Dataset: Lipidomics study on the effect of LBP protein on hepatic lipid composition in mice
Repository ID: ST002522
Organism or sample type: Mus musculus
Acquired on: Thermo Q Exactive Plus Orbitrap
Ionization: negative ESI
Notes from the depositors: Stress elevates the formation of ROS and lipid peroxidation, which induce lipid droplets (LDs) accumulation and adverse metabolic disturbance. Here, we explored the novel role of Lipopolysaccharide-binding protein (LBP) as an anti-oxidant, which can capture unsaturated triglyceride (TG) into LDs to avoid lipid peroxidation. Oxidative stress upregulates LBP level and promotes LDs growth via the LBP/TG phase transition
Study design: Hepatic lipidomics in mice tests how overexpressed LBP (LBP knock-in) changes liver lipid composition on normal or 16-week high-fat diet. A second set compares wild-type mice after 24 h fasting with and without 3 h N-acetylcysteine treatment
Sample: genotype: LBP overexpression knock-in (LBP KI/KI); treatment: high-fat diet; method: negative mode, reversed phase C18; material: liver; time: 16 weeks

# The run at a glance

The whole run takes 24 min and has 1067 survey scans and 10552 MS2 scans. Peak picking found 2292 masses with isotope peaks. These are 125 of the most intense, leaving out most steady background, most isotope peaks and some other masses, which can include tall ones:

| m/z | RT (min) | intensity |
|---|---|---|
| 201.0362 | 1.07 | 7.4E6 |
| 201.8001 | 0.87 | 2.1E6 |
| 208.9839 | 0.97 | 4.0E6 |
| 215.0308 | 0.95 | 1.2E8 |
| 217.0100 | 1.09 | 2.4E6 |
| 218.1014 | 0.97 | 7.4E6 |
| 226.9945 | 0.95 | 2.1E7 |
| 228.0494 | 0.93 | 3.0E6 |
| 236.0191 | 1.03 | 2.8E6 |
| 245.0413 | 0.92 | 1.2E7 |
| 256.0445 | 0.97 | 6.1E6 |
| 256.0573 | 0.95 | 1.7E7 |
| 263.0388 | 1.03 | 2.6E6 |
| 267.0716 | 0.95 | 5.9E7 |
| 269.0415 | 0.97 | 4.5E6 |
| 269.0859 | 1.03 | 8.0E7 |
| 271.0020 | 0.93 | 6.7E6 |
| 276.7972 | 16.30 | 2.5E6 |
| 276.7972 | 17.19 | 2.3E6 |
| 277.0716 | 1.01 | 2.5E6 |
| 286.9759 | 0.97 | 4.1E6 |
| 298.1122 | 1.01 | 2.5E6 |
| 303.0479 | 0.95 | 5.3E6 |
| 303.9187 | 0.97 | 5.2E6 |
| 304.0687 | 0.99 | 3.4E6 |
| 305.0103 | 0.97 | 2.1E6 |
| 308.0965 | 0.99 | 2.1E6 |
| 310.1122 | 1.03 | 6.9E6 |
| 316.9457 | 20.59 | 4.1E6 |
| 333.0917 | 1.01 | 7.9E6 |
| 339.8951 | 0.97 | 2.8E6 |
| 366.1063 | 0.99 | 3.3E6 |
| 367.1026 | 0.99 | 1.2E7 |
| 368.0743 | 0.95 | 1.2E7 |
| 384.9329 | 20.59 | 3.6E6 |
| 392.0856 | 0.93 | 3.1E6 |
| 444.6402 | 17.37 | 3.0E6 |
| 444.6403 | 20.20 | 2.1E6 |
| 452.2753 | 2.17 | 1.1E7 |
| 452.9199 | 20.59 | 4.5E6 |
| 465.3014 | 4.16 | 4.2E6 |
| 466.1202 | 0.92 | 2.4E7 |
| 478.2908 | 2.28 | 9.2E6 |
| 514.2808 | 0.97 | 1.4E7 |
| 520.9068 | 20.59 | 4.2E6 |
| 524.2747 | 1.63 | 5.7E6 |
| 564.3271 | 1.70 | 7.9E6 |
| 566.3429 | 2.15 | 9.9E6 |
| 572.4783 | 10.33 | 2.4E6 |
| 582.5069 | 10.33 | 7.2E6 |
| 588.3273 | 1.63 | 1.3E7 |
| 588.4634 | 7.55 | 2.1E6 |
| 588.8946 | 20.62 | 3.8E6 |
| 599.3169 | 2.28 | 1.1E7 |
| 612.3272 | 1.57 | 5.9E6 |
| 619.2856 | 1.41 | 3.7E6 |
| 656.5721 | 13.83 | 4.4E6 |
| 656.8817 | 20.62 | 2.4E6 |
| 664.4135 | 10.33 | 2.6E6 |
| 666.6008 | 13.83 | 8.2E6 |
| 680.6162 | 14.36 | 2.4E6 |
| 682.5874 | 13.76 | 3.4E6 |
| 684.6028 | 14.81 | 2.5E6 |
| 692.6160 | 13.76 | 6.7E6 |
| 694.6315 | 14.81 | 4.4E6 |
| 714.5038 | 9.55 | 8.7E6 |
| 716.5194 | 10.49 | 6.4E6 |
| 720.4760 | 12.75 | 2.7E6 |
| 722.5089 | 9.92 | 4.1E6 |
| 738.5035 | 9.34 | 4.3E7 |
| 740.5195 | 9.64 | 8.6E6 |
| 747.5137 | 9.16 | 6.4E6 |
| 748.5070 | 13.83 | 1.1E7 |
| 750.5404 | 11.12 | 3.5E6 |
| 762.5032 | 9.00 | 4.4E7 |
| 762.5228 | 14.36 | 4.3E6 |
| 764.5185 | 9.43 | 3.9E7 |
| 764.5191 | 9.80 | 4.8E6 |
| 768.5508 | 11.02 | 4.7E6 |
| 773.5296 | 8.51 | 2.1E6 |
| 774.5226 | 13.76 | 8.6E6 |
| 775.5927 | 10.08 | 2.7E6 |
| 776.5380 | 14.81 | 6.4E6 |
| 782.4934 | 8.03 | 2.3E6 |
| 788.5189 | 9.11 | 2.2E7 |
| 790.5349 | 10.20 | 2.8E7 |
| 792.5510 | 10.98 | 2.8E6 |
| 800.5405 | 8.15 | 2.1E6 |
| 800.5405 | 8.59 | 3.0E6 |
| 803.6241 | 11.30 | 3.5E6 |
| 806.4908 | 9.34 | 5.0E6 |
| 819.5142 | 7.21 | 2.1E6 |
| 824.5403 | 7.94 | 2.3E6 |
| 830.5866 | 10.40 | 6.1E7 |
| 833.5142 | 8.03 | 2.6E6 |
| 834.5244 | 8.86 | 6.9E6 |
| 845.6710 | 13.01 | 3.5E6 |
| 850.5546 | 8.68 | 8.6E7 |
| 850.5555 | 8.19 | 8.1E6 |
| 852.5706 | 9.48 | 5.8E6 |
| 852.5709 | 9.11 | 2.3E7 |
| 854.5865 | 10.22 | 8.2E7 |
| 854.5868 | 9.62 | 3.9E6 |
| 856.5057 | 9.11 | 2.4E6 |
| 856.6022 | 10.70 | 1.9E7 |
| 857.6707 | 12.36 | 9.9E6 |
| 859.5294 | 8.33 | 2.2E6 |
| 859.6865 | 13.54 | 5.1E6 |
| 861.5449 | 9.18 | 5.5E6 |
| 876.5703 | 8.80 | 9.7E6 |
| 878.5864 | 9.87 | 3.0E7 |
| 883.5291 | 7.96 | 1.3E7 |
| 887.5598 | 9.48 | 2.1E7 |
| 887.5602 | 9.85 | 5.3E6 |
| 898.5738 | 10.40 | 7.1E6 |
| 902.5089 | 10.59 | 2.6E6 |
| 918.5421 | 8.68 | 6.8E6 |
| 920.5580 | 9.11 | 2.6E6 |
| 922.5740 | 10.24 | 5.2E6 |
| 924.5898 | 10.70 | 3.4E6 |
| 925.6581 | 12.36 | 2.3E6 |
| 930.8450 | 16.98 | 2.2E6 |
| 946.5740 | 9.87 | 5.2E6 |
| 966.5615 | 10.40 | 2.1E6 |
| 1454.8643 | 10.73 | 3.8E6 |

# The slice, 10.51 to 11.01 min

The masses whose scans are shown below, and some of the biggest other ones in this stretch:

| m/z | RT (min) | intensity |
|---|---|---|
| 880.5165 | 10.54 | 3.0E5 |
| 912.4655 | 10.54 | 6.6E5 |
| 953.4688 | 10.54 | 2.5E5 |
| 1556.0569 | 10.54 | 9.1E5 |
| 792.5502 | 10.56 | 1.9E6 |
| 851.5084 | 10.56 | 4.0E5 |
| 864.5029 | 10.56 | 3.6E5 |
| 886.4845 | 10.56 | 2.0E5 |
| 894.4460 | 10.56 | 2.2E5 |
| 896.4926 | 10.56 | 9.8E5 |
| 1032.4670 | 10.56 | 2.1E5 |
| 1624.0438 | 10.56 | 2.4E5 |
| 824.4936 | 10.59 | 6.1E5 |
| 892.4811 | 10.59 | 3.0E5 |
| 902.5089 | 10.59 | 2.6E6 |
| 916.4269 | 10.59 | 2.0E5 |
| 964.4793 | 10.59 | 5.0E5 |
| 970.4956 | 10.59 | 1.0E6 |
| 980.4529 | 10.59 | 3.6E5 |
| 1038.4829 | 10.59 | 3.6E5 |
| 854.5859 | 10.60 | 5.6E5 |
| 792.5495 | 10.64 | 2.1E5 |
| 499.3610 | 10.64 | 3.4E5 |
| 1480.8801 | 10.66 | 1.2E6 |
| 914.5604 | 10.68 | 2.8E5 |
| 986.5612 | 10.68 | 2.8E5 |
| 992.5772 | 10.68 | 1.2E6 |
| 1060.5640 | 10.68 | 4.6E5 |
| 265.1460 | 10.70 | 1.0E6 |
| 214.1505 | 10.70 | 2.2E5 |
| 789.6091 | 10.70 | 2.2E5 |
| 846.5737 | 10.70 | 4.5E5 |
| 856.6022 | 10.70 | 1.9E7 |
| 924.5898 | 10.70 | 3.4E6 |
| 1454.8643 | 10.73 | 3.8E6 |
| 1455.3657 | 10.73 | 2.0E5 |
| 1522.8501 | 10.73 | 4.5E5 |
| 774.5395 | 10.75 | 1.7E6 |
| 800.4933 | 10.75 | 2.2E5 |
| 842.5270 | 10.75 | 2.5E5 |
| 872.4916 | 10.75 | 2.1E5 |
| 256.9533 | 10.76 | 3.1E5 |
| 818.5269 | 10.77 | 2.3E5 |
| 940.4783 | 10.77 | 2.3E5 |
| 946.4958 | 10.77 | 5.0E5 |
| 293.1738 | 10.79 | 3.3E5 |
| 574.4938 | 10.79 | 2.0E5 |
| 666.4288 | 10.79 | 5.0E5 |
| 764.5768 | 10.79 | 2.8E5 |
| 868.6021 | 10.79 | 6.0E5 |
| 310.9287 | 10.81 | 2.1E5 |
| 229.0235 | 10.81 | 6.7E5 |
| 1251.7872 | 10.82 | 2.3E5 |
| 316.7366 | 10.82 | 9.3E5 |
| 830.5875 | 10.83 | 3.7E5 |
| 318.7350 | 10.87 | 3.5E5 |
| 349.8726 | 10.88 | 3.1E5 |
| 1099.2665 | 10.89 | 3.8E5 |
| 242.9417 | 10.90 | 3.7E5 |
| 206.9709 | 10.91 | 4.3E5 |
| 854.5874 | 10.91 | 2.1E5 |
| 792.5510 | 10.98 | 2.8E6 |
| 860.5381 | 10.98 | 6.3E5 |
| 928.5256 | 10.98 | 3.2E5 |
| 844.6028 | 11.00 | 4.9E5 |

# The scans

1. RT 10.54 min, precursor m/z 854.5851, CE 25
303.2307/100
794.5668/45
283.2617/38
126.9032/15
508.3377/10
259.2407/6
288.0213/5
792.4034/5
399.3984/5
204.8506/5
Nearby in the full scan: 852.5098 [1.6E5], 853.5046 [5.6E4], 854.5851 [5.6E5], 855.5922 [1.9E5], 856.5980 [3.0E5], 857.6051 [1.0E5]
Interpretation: phosphatidylcholine; PC 18:0_20:4; C46H84NO8P; [M+HCOO]-. Double-bond positions are not determined.
Peak assignments: 259.2407 C19H31-; 283.2617 C18H35O2-; 303.2307 C20H31O2-; 508.3377 C25H51NO7P-; 794.5668 C45H81NO8P- (C2H4O2 lost)

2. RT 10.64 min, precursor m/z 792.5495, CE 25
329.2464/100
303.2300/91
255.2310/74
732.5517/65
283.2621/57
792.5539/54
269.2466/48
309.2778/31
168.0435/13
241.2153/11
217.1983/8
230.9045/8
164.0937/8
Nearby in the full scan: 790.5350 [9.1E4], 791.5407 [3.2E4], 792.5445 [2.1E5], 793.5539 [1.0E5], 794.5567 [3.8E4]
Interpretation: Level 3: C45H80NO8P | [M-H]- | PE 40:5 or isomer. Only the total of carbons and double bonds is known. Belongs to phosphatidylethanolamine.
Peak assignments: 255.2310 C16H31O2-; 283.2621 C18H35O2-; 303.2300 C20H31O2-; 309.2778 C20H37O2-; 329.2464 C22H33O2-; 792.5539 C45H79NO8P- (precursor)

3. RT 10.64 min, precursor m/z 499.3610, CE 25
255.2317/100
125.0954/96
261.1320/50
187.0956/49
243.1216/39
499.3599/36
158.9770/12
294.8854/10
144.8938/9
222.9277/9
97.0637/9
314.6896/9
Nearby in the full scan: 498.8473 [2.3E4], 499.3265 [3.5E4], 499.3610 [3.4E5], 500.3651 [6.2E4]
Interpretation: Composition C28H51O7-; not identified further. Confidence 1.00.
Peak assignments: 125.0954 C8H13O-; 187.0956 C9H15O4-; 243.1216 C12H19O5-; 255.2317 C16H31O2-; 261.1320 C12H21O6-; 499.3599 C28H51O7- (precursor)

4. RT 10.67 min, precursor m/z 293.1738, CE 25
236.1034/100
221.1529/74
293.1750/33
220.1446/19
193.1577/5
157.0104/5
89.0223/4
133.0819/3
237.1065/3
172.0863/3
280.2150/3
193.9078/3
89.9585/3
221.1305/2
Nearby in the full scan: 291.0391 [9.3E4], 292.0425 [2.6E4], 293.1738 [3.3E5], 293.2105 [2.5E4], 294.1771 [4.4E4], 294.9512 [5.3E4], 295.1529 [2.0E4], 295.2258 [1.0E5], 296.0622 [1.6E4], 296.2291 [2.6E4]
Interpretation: Composition C17H25O4-; not identified further. Confidence 1.00.
Peak assignments: 193.1577 C13H21O-; 220.1446 C14H20O2-•; 221.1529 C14H21O2- (C3H4O2 lost); 236.1034 C13H16O4-•; 293.1750 C17H25O4- (precursor)

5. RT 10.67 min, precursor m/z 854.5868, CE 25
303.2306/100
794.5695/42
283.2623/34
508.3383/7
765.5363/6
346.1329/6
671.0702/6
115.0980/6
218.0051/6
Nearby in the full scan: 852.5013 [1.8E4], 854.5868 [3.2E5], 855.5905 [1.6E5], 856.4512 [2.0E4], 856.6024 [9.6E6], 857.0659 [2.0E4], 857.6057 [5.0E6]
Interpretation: Lipid PC 38:4 (C46H84NO8P, [M+HCOO]-); chains and positions are not fixed. Confidence 0.95.
Peak assignments: 218.0051 C3H9NO8P-; 283.2623 C18H35O2-; 303.2306 C20H31O2-; 508.3383 C25H51NO7P-; 765.5363 C44H78O8P- (C3H7NO2 lost)

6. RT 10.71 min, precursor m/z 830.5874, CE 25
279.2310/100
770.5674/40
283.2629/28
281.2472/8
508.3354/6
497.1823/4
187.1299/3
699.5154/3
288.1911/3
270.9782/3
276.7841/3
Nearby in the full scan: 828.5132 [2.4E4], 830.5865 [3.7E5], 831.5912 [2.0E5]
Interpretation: [M+HCOO]- of PC 18:0_18:2, C44H84NO8P (rule-based lipid annotation).
Peak assignments: 279.2310 C18H31O2-; 281.2472 C18H33O2-; 283.2629 C18H35O2-; 508.3354 C25H51NO7P-

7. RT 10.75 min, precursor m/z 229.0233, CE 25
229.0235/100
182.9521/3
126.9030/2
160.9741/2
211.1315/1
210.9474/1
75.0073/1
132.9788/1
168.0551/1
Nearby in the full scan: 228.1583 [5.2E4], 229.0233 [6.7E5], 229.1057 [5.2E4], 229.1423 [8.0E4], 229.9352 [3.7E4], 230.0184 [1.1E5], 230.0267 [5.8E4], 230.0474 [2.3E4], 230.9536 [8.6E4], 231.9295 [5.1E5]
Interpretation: Reads as inorganic or metal-containing ion. Confidence 0.80.

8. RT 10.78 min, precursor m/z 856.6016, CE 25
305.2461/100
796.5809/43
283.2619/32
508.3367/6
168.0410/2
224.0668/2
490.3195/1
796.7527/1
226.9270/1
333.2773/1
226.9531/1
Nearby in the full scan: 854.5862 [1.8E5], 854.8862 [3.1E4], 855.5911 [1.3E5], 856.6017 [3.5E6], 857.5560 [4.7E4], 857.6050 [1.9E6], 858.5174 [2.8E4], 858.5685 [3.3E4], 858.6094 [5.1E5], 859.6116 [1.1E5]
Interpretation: The fragments point to phosphatidylcholine: PC 18:0_20:3, C46H86NO8P, [M+HCOO]-.
Peak assignments: 283.2619 C18H35O2-; 305.2461 C20H33O2-; 508.3367 C25H51NO7P-; 796.5809 C45H83NO8P- (C2H4O2 lost)

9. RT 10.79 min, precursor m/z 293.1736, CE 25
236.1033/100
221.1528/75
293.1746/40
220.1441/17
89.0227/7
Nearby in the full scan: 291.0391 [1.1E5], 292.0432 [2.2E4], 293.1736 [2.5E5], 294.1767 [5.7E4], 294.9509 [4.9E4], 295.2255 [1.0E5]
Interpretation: Composition C17H25O4-; not identified further. Confidence 1.00.
Peak assignments: 221.1528 C14H21O2- (C3H4O2 lost); 236.1033 C13H16O4-•; 293.1746 C17H25O4- (precursor)

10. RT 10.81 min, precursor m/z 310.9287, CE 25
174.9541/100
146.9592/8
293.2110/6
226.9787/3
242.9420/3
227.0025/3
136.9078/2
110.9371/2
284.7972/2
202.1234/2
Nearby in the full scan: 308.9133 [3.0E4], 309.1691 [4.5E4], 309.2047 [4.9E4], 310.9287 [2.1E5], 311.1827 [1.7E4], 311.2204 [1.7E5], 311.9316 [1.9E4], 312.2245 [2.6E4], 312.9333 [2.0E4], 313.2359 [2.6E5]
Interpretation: Reads as inorganic or metal-containing ion. Confidence 0.80.

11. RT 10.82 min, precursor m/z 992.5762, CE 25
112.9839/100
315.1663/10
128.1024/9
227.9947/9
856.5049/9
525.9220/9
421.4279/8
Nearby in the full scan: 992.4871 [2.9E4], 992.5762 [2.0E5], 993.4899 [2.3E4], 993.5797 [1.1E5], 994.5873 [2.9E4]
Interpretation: Best ion formula, uncertain: C51H86F3NO12P-. This ion alone may not settle the call. Confidence 0.75.

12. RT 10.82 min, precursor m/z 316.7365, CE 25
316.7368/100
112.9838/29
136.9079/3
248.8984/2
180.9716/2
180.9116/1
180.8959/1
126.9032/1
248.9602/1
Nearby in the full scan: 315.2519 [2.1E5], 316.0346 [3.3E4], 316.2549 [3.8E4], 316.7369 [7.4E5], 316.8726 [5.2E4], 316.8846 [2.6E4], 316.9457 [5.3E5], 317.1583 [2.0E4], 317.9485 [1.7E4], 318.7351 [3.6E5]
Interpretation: Reads as inorganic or metal-containing ion. Confidence 0.80.

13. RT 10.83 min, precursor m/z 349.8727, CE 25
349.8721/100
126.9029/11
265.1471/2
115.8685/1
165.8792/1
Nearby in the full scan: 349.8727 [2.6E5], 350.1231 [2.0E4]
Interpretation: Reads as inorganic or metal-containing ion. Confidence 0.65.

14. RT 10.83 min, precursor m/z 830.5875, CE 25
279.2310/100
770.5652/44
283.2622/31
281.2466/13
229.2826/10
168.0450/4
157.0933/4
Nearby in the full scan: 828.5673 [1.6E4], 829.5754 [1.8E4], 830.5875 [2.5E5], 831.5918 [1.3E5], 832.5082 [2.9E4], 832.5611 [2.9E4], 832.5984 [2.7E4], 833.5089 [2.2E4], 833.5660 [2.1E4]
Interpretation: Lipid: PC 36:2 (C44H84NO8P, [M+HCOO]-).
Peak assignments: 168.0450 C11H6NO-; 279.2310 C18H31O2-; 281.2466 C18H33O2-; 283.2622 C18H35O2-; 770.5652 C43H81NO8P- (C2H4O2 lost)

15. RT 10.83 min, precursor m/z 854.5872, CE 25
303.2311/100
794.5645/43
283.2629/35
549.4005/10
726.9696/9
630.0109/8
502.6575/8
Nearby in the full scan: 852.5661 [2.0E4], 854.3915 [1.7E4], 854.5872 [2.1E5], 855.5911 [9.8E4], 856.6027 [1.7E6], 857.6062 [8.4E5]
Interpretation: PC 18:0_20:4, C46H84NO8P, [M+HCOO]-; phosphatidylcholine by its class-specific fragments. Double-bond positions are not determined.
Peak assignments: 283.2629 C18H35O2-; 303.2311 C20H31O2-; 549.4005 C32H55NO6-•; 794.5645 C45H81NO8P- (C2H4O2 lost)

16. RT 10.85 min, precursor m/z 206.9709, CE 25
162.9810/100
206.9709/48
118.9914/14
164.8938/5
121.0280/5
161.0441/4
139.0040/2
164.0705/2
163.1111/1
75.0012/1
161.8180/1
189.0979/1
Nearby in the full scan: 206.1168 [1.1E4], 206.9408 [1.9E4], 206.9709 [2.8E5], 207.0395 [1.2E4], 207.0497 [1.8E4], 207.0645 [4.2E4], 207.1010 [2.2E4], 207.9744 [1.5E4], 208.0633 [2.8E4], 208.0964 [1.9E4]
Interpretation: Reads as inorganic or metal-containing ion. This scan alone may not settle the call. Confidence 0.78.

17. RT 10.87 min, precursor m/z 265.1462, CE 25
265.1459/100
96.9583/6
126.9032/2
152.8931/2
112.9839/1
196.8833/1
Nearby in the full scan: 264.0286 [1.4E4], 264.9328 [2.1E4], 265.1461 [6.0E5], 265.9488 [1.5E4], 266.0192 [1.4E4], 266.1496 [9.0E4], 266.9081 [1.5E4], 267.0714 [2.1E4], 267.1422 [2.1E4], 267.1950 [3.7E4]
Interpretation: Reads as inorganic or metal-containing ion. Confidence 0.80.

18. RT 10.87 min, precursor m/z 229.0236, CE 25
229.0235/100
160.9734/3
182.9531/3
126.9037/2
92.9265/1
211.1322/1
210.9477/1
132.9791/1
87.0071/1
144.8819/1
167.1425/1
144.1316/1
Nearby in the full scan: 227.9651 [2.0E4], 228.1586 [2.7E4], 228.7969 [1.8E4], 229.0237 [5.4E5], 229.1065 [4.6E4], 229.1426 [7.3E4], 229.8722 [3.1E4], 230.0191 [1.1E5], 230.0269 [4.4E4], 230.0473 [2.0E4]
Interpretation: Reads as inorganic or metal-containing ion. Confidence 0.80.

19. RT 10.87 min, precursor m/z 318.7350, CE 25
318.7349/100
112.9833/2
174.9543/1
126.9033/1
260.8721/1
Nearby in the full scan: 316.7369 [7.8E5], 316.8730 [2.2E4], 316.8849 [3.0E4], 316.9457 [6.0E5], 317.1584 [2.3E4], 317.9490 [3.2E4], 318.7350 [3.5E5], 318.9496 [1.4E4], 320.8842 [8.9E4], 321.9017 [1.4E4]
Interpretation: Reads as inorganic or metal-containing ion. Confidence 0.65.

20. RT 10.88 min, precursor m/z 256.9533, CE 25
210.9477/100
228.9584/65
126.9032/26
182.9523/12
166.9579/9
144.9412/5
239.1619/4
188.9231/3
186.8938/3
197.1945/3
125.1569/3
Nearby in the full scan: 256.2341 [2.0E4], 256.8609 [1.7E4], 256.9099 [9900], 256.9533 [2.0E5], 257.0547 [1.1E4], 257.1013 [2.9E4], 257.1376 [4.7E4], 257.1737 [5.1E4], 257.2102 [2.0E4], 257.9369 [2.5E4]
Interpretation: Reads as inorganic or metal-containing ion. Confidence 0.80.

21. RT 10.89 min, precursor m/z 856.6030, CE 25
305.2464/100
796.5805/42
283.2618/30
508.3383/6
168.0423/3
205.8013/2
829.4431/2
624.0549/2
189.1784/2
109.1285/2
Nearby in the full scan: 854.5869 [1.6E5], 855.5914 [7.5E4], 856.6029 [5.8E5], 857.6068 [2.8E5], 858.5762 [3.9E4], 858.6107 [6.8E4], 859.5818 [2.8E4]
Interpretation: Fragments are those of a phosphatidylcholine. Mass fits PC 18:0_20:3, C46H86NO8P, as [M+HCOO]-.
Peak assignments: 283.2618 C18H35O2-; 305.2464 C20H33O2-; 508.3383 C25H51NO7P-; 796.5805 C45H83NO8P- (C2H4O2 lost)

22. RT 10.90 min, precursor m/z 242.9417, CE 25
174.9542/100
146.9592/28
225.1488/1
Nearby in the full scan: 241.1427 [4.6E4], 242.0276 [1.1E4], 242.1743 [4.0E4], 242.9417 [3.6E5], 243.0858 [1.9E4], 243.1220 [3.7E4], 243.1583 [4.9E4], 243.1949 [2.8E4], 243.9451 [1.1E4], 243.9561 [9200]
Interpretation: Reads as inorganic or metal-containing ion. This scan alone may not settle the call. Confidence 0.78.

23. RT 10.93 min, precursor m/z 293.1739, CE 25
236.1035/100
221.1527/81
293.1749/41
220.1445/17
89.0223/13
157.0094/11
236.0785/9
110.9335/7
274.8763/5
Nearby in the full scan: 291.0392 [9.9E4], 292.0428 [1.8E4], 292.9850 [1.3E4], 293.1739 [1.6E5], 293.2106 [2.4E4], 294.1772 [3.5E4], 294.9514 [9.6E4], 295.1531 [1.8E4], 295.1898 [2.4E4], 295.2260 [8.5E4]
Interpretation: Composition C17H25O4-; not identified further. Confidence 1.00.
Peak assignments: 220.1445 C14H20O2-•; 221.1527 C14H21O2- (C3H4O2 lost); 236.1035 C13H16O4-•; 293.1749 C17H25O4- (precursor)

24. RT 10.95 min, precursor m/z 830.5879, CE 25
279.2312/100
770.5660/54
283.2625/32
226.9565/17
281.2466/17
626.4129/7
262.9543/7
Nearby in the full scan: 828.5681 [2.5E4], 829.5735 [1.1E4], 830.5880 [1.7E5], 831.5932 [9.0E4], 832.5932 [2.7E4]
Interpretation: Fragments are those of a phosphatidylcholine. Mass fits PC 36:2, C44H84NO8P, as [M+HCOO]-. Only the total of carbons and double bonds is known.
Peak assignments: 279.2312 C18H31O2-; 281.2466 C18H33O2-; 283.2625 C18H35O2-; 626.4129 C34H61NO7P-; 770.5660 C43H81NO8P- (C2H4O2 lost)

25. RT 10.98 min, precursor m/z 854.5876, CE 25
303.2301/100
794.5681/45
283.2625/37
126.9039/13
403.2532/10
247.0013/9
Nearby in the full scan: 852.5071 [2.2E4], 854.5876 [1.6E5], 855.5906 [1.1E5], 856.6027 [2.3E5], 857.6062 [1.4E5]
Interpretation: PC 18:0_20:4, C46H84NO8P, [M+HCOO]-; phosphatidylcholine by its class-specific fragments.
Peak assignments: 283.2625 C18H35O2-; 303.2301 C20H31O2-

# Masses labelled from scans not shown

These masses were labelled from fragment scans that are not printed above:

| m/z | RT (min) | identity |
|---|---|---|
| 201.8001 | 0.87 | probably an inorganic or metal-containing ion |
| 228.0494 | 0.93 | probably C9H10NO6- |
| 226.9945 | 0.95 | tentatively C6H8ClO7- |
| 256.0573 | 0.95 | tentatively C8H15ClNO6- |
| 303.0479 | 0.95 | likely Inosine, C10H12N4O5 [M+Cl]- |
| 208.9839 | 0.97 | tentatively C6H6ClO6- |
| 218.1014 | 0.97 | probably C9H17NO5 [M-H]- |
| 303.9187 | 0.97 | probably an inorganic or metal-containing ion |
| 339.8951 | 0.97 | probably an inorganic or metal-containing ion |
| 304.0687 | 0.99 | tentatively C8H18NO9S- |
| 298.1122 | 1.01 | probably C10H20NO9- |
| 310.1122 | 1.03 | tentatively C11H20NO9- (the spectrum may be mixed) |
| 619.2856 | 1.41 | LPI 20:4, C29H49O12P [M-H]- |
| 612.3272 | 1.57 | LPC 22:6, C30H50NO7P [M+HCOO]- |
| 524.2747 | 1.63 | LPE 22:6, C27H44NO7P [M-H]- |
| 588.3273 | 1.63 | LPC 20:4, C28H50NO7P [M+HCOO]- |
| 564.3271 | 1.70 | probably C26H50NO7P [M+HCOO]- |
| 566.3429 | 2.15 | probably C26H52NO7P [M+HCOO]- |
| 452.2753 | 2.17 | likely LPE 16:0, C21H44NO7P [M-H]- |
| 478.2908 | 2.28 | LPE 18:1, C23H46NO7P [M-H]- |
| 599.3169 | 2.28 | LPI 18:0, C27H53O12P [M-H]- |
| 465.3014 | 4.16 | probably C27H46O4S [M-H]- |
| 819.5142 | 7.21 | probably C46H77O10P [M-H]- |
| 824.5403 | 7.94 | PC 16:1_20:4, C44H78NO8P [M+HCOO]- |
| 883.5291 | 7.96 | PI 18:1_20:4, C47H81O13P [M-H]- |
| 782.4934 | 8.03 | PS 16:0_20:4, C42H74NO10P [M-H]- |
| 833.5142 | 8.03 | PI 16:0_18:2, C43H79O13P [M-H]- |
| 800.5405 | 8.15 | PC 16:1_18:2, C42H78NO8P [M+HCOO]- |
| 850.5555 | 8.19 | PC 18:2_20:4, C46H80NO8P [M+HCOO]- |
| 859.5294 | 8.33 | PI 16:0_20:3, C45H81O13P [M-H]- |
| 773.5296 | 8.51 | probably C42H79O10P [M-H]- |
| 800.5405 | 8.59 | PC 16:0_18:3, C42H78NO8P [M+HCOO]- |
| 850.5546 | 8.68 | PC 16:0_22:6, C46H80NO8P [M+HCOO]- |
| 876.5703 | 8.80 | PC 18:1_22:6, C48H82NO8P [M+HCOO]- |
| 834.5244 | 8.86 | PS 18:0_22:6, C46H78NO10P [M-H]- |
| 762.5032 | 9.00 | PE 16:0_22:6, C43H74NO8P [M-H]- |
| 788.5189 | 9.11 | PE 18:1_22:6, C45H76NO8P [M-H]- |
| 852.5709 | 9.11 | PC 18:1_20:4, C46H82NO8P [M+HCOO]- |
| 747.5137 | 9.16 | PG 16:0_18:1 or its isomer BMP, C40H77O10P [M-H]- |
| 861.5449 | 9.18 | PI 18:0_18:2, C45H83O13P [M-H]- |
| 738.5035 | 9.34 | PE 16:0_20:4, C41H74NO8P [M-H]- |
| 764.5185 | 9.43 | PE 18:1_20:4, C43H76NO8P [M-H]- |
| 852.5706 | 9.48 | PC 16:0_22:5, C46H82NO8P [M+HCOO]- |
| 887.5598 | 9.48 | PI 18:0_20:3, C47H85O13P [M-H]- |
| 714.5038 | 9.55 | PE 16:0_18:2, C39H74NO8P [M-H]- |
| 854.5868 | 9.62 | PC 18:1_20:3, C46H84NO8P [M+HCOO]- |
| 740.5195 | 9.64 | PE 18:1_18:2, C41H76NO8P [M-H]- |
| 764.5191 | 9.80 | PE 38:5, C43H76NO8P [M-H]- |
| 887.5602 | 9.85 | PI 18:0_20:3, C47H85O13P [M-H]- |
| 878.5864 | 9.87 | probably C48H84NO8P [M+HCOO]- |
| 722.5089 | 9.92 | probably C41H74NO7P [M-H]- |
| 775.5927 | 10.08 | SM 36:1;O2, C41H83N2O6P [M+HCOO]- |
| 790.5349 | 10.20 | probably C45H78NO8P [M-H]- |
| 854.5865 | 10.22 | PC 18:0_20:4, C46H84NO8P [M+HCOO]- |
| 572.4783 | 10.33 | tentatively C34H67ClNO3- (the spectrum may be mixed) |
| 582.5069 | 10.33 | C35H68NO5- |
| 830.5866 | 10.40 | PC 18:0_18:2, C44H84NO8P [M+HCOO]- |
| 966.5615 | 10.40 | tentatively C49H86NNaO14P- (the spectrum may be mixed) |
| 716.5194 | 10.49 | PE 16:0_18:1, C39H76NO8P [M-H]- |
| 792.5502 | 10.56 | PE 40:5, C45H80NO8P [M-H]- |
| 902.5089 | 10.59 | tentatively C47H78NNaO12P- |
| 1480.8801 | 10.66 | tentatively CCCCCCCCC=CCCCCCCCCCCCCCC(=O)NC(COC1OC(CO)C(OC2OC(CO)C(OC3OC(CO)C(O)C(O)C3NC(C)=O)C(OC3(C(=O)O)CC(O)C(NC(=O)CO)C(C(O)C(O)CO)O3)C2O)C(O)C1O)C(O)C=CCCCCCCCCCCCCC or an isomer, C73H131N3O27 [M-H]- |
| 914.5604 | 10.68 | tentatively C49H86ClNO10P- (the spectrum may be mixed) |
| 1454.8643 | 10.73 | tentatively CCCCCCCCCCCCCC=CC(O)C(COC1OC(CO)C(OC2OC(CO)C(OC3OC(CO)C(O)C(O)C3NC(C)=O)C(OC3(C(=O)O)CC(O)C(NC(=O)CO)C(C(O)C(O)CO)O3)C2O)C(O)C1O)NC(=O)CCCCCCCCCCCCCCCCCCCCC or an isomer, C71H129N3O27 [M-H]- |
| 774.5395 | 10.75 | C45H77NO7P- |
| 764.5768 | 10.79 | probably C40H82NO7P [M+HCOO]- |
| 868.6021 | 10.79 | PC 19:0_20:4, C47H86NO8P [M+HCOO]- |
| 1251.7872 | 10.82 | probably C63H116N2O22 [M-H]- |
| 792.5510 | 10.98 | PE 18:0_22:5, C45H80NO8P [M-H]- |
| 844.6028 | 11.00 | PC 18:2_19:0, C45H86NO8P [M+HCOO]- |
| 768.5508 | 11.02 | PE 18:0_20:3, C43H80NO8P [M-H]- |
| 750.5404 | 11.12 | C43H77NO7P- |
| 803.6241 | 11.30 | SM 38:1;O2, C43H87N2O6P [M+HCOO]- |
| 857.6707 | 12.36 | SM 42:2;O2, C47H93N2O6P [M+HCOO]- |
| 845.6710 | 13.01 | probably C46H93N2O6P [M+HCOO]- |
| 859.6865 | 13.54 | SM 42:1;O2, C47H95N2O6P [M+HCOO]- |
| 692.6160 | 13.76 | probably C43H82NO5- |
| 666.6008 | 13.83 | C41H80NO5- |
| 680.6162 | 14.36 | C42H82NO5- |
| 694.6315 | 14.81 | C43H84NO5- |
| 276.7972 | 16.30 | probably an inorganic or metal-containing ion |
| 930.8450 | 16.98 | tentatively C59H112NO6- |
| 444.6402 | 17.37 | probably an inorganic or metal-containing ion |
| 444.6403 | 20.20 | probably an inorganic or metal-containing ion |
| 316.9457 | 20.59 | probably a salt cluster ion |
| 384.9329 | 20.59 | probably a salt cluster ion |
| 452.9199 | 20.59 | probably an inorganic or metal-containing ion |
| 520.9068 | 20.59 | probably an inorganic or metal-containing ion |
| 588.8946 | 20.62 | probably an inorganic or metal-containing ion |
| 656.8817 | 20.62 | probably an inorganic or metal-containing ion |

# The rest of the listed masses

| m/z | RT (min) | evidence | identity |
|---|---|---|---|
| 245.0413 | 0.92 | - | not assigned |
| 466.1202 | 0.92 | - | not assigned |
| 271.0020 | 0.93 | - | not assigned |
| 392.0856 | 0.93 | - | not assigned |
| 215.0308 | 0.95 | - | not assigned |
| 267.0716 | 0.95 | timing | probably [M-H]- of the molecule that gives 303.0479 (likely Inosine) |
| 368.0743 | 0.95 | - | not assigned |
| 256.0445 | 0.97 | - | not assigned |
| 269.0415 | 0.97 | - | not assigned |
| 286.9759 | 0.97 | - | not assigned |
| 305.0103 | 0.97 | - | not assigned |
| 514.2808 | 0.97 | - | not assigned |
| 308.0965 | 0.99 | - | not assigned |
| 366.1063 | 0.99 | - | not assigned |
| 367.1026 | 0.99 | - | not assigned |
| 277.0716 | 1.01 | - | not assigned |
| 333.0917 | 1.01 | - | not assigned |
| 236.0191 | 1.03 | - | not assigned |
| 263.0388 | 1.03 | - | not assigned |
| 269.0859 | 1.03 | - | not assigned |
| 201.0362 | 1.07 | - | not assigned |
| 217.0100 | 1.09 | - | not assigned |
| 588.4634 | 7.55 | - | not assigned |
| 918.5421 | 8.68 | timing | probably [M+HCOO+HCOONa]- of the molecule that gives 850.5546 (PC 16:0_22:6) |
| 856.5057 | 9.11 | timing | probably [M-H+HCOONa]- of the molecule that gives 788.5189 (PE 18:1_22:6) |
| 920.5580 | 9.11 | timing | probably [M+HCOO+HCOONa]- of the molecule that gives 852.5709 (PC 18:1_20:4) |
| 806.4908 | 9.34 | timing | probably [M-H+HCOONa]- of the molecule that gives 738.5035 (PE 16:0_20:4) |
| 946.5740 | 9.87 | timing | probably [M+HCOO+HCOONa]- of the molecule that gives 878.5864 (C48H84NO8P) |
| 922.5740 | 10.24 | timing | probably [M+HCOO+HCOONa]- of the molecule that gives 854.5865 (PC 18:0_20:4) |
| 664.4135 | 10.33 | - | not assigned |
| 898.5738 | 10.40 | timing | probably [M+HCOO+HCOONa]- of the molecule that gives 830.5866 (PC 18:0_18:2) |
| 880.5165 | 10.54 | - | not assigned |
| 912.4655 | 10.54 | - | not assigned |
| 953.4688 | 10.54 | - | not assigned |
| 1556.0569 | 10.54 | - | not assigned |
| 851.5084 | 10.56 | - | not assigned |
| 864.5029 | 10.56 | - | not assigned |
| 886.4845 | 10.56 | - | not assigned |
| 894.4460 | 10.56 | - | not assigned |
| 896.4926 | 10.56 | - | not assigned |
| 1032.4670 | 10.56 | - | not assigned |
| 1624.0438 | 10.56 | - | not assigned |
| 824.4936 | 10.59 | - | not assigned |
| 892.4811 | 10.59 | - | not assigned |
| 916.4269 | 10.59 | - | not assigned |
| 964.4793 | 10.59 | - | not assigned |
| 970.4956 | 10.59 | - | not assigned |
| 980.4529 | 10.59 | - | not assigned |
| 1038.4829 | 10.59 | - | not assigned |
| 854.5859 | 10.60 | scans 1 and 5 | PC 18:0_20:4, C46H84NO8P [M+HCOO]- |
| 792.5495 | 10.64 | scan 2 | tentatively PE 40:5 or an isomer, C45H80NO8P [M-H]- |
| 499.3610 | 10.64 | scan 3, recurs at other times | C28H51O7- (perhaps background, or a peak's tail) |
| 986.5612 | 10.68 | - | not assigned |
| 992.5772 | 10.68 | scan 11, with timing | probably [M+CF3COO]- of the molecule that gives 914.5604 (tentatively C49H86NO10P) |
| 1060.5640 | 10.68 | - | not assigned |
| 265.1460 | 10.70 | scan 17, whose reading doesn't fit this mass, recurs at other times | not assigned (perhaps background, or a peak's tail) |
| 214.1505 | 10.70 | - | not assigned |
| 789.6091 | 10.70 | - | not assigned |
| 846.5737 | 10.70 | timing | probably [M+Cl]- of the molecule that gives 856.6022 (PC 18:0_20:3) |
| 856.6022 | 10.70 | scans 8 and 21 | PC 18:0_20:3, C46H86NO8P [M+HCOO]- |
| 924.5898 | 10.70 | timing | probably [M+HCOO+HCOONa]- of the molecule that gives 856.6022 (PC 18:0_20:3) |
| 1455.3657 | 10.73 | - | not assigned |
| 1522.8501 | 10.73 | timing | probably [M-H+HCOONa]- of the molecule that gives 1454.8643 (C71H129N3O27) |
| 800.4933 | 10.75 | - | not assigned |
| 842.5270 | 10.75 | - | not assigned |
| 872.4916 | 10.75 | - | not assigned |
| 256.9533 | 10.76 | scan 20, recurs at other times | probably an inorganic or metal-containing ion (perhaps background, or a peak's tail) |
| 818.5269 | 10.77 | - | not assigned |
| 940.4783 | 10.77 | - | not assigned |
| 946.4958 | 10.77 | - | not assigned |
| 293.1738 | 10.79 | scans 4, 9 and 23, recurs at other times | C17H25O4- (perhaps background, or a peak's tail) |
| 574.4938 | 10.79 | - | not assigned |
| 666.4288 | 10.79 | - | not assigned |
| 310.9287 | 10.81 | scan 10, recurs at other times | probably an inorganic or metal-containing ion (perhaps background, or a peak's tail) |
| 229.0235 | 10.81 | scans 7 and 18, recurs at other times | probably an inorganic or metal-containing ion (perhaps background, or a peak's tail) |
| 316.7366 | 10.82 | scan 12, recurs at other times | probably an inorganic or metal-containing ion (perhaps background, or a peak's tail) |
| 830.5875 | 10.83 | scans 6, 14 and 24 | PC 18:0_18:2, C44H84NO8P [M+HCOO]- |
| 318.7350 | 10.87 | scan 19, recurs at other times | probably an inorganic or metal-containing ion (perhaps background, or a peak's tail) |
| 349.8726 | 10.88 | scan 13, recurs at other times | probably an inorganic or metal-containing ion (perhaps background, or a peak's tail) |
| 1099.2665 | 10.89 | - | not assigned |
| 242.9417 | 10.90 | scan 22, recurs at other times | probably an inorganic or metal-containing ion (perhaps background, or a peak's tail) |
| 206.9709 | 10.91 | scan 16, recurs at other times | probably an inorganic or metal-containing ion (perhaps background, or a peak's tail) |
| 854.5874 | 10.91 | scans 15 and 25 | PC 18:0_20:4, C46H84NO8P [M+HCOO]- |
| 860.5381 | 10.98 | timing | probably [M-H+HCOONa]- of the molecule that gives 792.5510 (PE 18:0_22:5) |
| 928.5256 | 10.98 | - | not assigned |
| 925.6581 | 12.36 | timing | probably [M+HCOO+HCOONa]- of the molecule that gives 857.6707 (SM 42:2;O2) |
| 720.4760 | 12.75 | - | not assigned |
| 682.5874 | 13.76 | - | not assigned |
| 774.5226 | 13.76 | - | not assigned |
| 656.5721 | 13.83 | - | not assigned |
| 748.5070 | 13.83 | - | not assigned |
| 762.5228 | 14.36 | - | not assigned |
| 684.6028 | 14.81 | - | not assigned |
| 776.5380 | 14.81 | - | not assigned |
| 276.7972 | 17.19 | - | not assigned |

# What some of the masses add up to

- At 0.95 min, 2 masses probably come from one molecule, likely Inosine (C10H12N4O5): 303.0479 [M+Cl]- and 267.0716 [M-H]-.
- At 8.68 min, 2 masses probably come from one molecule, PC 16:0_22:6 (C46H80NO8P): 850.5546 [M+HCOO]- and 918.5421 [M+HCOO+HCOONa]-.
- At 9.11 min, 2 masses probably come from one molecule, PC 18:1_20:4 (C46H82NO8P): 852.5709 [M+HCOO]- and 920.5580 [M+HCOO+HCOONa]-.
- At 9.11 min, 2 masses probably come from one molecule, PE 18:1_22:6 (C45H76NO8P): 788.5189 [M-H]- and 856.5057 [M-H+HCOONa]-.
- At 9.34 min, 2 masses probably come from one molecule, PE 16:0_20:4 (C41H74NO8P): 738.5035 [M-H]- and 806.4908 [M-H+HCOONa]-.
- At 9.87 min, 2 masses probably come from one molecule, C48H84NO8P: 878.5864 [M+HCOO]- and 946.5740 [M+HCOO+HCOONa]-.
- At 10.22 min, 2 masses probably come from one molecule, PC 18:0_20:4 (C46H84NO8P): 854.5865 [M+HCOO]- and 922.5740 [M+HCOO+HCOONa]-.
- At 10.40 min, 2 masses probably come from one molecule, PC 18:0_18:2 (C44H84NO8P): 830.5866 [M+HCOO]- and 898.5738 [M+HCOO+HCOONa]-.
- At 10.68 min, 2 masses probably come from one molecule, C49H86NO10P: 914.5604 [M+Cl]- and 992.5772 [M+CF3COO]-.
- At 10.70 min, 3 masses probably come from one molecule, PC 18:0_20:3 (C46H86NO8P): 856.6022 [M+HCOO]-, 846.5737 [M+Cl]- and 924.5898 [M+HCOO+HCOONa]-.
- At 10.73 min, 2 masses probably come from one molecule, tentatively CCCCCCCCCCCCCC=CC(O)C(COC1OC(CO)C(OC2OC(CO)C(OC3OC(CO)C(O)C(O)C3NC(C)=O)C(OC3(C(=O)O)CC(O)C(NC(=O)CO)C(C(O)C(O)CO)O3)C2O)C(O)C1O)NC(=O)CCCCCCCCCCCCCCCCCCCCC or an isomer (C71H129N3O27): 1454.8643 [M-H]- and 1522.8501 [M-H+HCOONa]-.
- At 10.98 min, 2 masses probably come from one molecule, PE 18:0_22:5 (C45H80NO8P): 792.5510 [M-H]- and 860.5381 [M-H+HCOONa]-.
- At 12.36 min, 2 masses probably come from one molecule, SM 42:2;O2 (C47H93N2O6P): 857.6707 [M+HCOO]- and 925.6581 [M+HCOO+HCOONa]-.